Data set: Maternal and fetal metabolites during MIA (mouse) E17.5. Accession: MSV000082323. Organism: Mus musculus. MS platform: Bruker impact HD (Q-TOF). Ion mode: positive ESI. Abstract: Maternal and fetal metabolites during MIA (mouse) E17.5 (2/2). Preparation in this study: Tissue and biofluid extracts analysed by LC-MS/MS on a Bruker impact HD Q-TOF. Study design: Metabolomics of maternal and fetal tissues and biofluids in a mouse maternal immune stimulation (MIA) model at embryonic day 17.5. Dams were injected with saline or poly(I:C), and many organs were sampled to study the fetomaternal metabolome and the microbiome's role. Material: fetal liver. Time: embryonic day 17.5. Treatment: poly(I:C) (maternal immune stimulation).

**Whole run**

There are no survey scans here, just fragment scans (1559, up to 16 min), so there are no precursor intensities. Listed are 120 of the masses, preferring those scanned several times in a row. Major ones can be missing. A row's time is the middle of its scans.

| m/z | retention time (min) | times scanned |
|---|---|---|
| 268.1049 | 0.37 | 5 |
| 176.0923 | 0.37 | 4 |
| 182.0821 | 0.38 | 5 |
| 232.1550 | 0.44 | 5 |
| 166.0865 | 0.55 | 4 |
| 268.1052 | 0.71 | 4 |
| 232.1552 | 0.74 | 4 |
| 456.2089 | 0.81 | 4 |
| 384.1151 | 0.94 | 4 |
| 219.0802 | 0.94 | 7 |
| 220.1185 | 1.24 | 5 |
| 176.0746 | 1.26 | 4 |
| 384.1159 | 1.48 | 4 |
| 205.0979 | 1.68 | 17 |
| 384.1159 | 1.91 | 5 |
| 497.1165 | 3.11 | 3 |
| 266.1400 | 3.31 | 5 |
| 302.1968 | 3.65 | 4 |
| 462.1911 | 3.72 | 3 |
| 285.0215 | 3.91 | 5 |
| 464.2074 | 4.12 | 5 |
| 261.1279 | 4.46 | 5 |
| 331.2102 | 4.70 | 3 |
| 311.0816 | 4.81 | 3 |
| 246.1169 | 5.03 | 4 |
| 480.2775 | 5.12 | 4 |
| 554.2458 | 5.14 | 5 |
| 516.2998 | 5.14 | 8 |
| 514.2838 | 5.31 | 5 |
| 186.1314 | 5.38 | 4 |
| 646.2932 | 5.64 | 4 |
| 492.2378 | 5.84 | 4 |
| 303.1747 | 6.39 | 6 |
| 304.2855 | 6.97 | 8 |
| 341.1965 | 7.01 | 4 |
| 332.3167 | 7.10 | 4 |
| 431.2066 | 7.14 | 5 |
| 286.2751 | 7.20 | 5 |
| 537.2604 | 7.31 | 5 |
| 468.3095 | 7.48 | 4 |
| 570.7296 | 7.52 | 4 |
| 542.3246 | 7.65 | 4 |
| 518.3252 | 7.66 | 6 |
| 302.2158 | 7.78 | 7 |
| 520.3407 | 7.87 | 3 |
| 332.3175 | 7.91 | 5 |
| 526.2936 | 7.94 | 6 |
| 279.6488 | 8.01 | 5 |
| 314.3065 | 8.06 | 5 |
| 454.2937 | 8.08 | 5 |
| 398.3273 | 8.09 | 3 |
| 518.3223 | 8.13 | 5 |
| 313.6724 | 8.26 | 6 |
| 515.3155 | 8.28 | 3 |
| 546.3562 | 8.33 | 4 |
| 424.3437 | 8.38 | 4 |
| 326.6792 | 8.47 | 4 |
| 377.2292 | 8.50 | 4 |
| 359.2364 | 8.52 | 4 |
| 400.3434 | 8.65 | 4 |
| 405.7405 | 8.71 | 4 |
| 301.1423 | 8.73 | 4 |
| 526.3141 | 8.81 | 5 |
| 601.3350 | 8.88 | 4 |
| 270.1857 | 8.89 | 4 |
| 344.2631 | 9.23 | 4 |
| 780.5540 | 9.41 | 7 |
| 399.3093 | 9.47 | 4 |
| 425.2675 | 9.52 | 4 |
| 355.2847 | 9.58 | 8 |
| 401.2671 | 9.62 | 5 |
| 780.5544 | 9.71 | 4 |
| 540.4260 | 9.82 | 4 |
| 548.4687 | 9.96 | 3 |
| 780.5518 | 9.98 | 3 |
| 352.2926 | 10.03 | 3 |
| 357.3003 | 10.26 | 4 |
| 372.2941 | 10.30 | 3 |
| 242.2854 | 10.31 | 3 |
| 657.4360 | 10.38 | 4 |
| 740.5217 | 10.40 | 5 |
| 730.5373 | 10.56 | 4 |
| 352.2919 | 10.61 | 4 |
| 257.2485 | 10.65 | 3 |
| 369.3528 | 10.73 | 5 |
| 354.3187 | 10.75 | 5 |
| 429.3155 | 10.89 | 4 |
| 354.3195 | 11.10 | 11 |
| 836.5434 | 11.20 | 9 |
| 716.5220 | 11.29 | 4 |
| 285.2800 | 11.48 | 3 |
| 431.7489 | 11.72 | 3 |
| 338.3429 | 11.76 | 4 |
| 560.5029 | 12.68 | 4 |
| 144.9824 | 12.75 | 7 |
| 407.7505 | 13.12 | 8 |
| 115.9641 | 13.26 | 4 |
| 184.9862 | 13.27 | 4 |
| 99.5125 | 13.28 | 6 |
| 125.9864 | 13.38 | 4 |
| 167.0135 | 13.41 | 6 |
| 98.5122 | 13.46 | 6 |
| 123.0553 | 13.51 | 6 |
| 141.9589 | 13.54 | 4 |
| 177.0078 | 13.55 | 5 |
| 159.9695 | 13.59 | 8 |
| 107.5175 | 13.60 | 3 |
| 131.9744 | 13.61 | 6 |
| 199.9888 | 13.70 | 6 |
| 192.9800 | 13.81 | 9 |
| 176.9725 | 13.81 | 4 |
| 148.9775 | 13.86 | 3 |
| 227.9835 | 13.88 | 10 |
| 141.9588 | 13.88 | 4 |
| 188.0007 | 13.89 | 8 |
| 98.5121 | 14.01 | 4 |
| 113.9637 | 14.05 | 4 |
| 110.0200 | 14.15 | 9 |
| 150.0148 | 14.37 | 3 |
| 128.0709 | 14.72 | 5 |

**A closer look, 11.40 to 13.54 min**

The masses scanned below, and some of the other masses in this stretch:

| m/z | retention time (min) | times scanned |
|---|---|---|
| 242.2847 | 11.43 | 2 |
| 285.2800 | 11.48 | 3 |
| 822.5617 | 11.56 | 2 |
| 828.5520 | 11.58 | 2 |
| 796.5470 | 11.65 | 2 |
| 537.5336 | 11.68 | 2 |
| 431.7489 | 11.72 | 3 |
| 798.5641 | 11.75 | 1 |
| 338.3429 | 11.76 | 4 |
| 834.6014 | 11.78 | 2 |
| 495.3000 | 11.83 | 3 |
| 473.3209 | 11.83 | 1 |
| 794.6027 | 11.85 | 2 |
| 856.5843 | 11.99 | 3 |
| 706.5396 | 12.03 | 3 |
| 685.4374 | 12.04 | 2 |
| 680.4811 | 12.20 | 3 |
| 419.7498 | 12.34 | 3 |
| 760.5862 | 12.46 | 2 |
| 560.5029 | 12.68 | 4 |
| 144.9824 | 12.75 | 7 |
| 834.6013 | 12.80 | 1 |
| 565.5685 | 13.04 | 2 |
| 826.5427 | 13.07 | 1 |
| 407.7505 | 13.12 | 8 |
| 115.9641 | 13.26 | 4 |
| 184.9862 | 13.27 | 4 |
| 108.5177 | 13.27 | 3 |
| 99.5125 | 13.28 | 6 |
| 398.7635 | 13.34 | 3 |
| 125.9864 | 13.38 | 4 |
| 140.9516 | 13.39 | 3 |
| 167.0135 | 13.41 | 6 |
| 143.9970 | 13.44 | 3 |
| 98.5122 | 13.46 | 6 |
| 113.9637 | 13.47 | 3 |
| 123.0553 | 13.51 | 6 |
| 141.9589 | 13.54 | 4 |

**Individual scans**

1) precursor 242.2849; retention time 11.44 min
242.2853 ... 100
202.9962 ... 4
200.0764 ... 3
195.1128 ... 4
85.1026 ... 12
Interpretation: The ion is C16H36N+.

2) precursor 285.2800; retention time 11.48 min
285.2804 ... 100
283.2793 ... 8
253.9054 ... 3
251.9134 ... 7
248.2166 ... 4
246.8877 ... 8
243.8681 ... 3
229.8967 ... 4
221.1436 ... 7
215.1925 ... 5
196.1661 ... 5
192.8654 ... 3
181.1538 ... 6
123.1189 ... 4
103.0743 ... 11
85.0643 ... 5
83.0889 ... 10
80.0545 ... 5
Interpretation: Ion formula probably C18H37O2+. A better scan would help confirm this.

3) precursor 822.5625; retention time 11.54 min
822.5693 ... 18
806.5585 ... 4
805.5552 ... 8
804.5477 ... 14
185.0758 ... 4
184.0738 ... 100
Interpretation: Probably PC 38:6;O, C46H80NO9P, as [M+H]+. A better scan would help confirm this. Estimated probability 0.89.
Peak formulas, by exact mass:
184.0738 C5H15NO4P+
822.5693 C46H81NO9P+ (precursor)

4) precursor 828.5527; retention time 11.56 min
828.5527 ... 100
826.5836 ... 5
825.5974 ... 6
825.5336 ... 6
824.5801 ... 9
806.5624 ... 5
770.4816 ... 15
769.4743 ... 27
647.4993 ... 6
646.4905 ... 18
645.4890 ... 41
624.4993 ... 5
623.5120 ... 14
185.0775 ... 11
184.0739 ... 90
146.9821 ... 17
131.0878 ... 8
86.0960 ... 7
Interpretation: Ion formula probably C46H80NNaO8P+. Estimated probability 0.89. Likely class: Glycerophospholipids.
Peak formulas, by exact mass:
86.0960 C5H12N+
146.9821 C2H5NaO4P+
828.5527 C46H80NNaO8P+ (precursor)

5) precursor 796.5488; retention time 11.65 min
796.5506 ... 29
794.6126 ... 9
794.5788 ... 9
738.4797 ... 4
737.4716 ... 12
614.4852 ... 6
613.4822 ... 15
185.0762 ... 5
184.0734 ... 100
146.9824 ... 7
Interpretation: Ion formula probably C42H80NNaO9P+. Estimated probability 0.64.
Peak formulas, by exact mass:
146.9824 C2H5NaO4P+
737.4716 C39H71NaO9P+ loss of C3H9N
796.5506 C42H80NNaO9P+ (precursor)

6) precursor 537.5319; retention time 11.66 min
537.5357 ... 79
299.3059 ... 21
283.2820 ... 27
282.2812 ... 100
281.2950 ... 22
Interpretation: [M+H]+ of C34H68N2O2; a weak lead is N-[2-(hexadecanoylamino)ethyl]hexadecanamide, CCCCCCCCCCCCCCCC(=O)NCCNC(=O)CCCCCCCCCCCCCCC or something close to it. Estimated probability 0.50. Likely class: Fatty Acyls.
Peak formulas, by exact mass:
281.2950 C18H37N2+
282.2812 C18H36NO+
299.3059 C18H39N2O+
537.5357 C34H69N2O2+ (precursor)
Candidates for C34H68N2O2 [M+H]+, with the chance of each:
N-[2-(hexadecanoylamino)ethyl]hexadecanamide, CCCCCCCCCCCCCCCC(=O)NCCNC(=O)CCCCCCCCCCCCCCC 0.39
not listed 0.61

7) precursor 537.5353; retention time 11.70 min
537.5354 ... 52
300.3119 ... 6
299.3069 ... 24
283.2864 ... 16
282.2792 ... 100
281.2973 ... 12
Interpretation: [M+H]+ of C34H68N2O2; a weak lead is N-[2-(hexadecanoylamino)ethyl]hexadecanamide, CCCCCCCCCCCCCCCC(=O)NCCNC(=O)CCCCCCCCCCCCCCC or something close to it. Estimated probability 0.50.
Peak formulas, by exact mass:
281.2973 C18H37N2+
282.2792 C18H36NO+
299.3069 C18H39N2O+
537.5354 C34H69N2O2+ (precursor)
Candidates for C34H68N2O2 [M+H]+, with the chance of each:
N-[2-(hexadecanoylamino)ethyl]hexadecanamide, CCCCCCCCCCCCCCCC(=O)NCCNC(=O)CCCCCCCCCCCCCCC 0.39
not listed 0.61

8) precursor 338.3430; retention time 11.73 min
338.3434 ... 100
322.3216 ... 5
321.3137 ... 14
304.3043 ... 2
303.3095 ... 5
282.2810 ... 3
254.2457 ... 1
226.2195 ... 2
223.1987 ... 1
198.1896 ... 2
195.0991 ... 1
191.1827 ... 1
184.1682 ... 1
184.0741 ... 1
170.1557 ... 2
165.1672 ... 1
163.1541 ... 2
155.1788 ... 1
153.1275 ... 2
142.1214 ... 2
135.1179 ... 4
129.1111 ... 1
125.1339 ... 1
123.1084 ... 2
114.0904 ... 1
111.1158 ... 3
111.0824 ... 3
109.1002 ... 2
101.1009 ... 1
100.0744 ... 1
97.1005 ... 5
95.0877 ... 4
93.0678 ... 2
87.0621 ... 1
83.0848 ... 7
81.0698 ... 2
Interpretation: The ion is C22H44NO+.

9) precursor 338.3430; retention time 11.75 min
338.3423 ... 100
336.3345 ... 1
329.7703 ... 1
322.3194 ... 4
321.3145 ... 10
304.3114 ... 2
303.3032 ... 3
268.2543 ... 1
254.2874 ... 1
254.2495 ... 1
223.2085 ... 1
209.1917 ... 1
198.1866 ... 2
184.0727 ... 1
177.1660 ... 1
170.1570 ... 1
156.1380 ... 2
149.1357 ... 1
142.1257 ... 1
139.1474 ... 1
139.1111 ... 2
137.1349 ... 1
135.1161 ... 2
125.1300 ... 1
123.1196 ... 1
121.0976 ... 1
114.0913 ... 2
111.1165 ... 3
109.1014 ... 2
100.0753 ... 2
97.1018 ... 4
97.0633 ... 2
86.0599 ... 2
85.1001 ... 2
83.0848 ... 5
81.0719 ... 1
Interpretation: A weak lead: FA 22:1 amide, C22H43NO, [M+H]+. A better scan would help confirm this. Estimated probability 0.54.
Peak formulas, by exact mass:
83.0848 C6H11+
86.0599 C4H8NO+
97.1018 C7H13+
100.0753 C5H10NO+
109.1014 C8H13+
111.1165 C8H15+
114.0913 C6H12NO+
156.1380 C9H18NO+ loss of C13H26
198.1866 C12H24NO+ loss of C10H20
209.1917 C14H25O+ loss of C8H19N
254.2495 C16H32NO+ loss of C6H12
321.3145 C22H41O+ loss of NH3
338.3423 C22H44NO+ (precursor)

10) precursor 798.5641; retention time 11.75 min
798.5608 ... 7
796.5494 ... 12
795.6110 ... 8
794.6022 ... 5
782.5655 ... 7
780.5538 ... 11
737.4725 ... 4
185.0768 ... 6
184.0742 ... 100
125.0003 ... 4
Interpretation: Probably PC 36:4;O, C44H80NO9P, as [M+H]+. Estimated probability 0.79.
Peak formulas, by exact mass:
125.0003 C2H6O4P+
184.0742 C5H15NO4P+
780.5538 C44H79NO8P+ loss of H2O
798.5608 C44H81NO9P+ (precursor)

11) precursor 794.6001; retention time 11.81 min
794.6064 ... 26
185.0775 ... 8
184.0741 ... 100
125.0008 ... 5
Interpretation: Ion formula probably C46H83NO7P+. What was isolated is the M+2 isotope of that ion. Estimated probability 0.64.

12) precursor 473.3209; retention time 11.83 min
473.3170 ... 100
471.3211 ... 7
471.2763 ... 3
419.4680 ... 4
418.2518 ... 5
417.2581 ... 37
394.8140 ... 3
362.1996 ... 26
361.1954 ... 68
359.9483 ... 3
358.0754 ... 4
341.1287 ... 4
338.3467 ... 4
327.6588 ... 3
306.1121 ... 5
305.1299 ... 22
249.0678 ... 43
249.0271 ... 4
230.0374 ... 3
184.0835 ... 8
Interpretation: Likely formula C29H45O3P ([M+H]+, ion C29H46O3P+). A better scan would help confirm this. Estimated probability 0.78.
Peak formulas, by exact mass:
249.0678 C13H14O3P+
305.1299 C17H22O3P+ loss of C12H24
361.1954 C21H30O3P+ loss of C8H16
417.2581 C25H38O3P+ loss of C4H8
473.3170 C29H46O3P+ (precursor)
Candidates for C29H45O3P [M+H]+, with the chance of each:
CC(C)(C)c1ccc(OP(C)(=O)Oc2ccc(C(C)(C)C)cc2C(C)(C)C)c(C(C)(C)C)c1 0.20
bis(2,4-ditert-butylphenyl) methyl phosphite, COP(Oc1ccc(C(C)(C)C)cc1C(C)(C)C)Oc1ccc(C(C)(C)C)cc1C(C)(C)C 0.11
Cc1cc(C(C)(C)C)c(OP(O)Oc2ccc(C(C)(C)C)cc2C(C)(C)C)c(C(C)(C)C)c1 0.09
not listed 0.60

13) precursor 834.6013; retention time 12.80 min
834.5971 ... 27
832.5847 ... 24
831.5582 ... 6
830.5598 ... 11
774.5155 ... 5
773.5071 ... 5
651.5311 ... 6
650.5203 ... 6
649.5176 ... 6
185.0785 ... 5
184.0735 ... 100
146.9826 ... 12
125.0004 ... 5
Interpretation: Probably PC 40:6, C48H84NO8P, as [M+H]+. Estimated probability 0.90.
Peak formulas, by exact mass:
125.0004 C2H6O4P+
184.0735 C5H15NO4P+
834.5971 C48H85NO8P+ (precursor)

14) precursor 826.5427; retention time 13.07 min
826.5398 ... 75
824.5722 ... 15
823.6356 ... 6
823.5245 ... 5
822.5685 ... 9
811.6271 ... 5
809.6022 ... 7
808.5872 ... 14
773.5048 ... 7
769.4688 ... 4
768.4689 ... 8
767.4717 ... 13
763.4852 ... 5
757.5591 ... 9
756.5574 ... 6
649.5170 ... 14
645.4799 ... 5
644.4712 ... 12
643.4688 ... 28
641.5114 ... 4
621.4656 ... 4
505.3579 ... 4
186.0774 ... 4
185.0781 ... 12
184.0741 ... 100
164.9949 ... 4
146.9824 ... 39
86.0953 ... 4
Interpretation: Ion formula probably C48H77NO8P+. A better scan would help confirm this. Estimated probability 0.72.
Peak formulas, by exact mass:
164.9949 C4H6O5P+
184.0741 C5H15NO4P+
621.4656 C37H66O5P+
767.4717 C45H68O8P+ loss of C3H9N
826.5398 C48H77NO8P+ (precursor)

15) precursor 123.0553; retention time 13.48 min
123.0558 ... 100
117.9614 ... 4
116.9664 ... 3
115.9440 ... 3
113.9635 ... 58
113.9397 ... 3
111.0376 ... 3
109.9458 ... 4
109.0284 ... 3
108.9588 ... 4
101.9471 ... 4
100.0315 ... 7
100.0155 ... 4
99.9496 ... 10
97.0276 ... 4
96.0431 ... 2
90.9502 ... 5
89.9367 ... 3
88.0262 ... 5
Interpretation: Ion formula probably C6H7N2O+.

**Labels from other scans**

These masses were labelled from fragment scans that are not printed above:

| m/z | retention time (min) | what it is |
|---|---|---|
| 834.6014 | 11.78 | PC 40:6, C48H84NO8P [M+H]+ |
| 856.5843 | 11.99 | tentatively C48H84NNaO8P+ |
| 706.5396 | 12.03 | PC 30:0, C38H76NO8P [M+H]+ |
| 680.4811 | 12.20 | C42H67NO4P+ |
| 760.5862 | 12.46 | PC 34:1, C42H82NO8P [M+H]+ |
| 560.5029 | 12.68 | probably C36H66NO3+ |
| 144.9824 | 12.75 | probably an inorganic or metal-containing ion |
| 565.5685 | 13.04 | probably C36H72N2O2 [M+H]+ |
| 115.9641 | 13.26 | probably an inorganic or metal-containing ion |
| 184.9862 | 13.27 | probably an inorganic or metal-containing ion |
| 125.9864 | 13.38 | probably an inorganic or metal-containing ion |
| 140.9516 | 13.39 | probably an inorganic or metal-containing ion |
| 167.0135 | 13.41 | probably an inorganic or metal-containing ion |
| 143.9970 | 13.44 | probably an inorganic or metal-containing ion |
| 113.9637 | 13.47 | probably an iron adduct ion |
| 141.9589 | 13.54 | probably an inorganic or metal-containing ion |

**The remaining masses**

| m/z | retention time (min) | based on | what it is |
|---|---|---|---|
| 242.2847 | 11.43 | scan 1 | probably C16H36N+ |
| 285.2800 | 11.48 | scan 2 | tentatively C18H37O2+ |
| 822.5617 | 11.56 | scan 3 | likely PC 38:6;O, C46H80NO9P [M+H]+ |
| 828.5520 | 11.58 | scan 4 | tentatively C46H80NNaO8P+ |
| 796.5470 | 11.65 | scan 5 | tentatively C42H80NNaO9P+ |
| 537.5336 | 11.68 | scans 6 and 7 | tentatively N-[2-(hexadecanoylamino)ethyl]hexadecanamide or an isomer, C34H68N2O2 [M+H]+, usually a lab contaminant |
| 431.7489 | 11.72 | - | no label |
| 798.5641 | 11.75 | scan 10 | likely PC 36:4;O, C44H80NO9P [M+H]+ |
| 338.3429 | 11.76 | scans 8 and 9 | tentatively FA 22:1 amide, C22H43NO [M+H]+, usually a lab contaminant |
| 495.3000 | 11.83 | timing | probably [M+Na]+ of the molecule that gives 473.3209 (C29H45O3P) |
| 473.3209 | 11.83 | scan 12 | probably C29H45O3P [M+H]+ |
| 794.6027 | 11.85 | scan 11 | perhaps an isotope peak of C46H83NO7P+ |
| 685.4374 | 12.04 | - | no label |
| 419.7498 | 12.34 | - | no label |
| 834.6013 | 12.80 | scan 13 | likely PC 40:6, C48H84NO8P [M+H]+ |
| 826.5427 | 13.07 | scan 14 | tentatively C48H77NO8P+ |
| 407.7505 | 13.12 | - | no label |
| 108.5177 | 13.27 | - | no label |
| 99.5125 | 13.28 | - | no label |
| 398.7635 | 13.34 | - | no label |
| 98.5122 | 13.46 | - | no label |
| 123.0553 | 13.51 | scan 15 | tentatively C6H7N2O+ |

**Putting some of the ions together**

- At 11.83 min, 2 masses probably come from one molecule, C29H45O3P: 473.3209 [M+H]+ and 495.3000 [M+Na]+.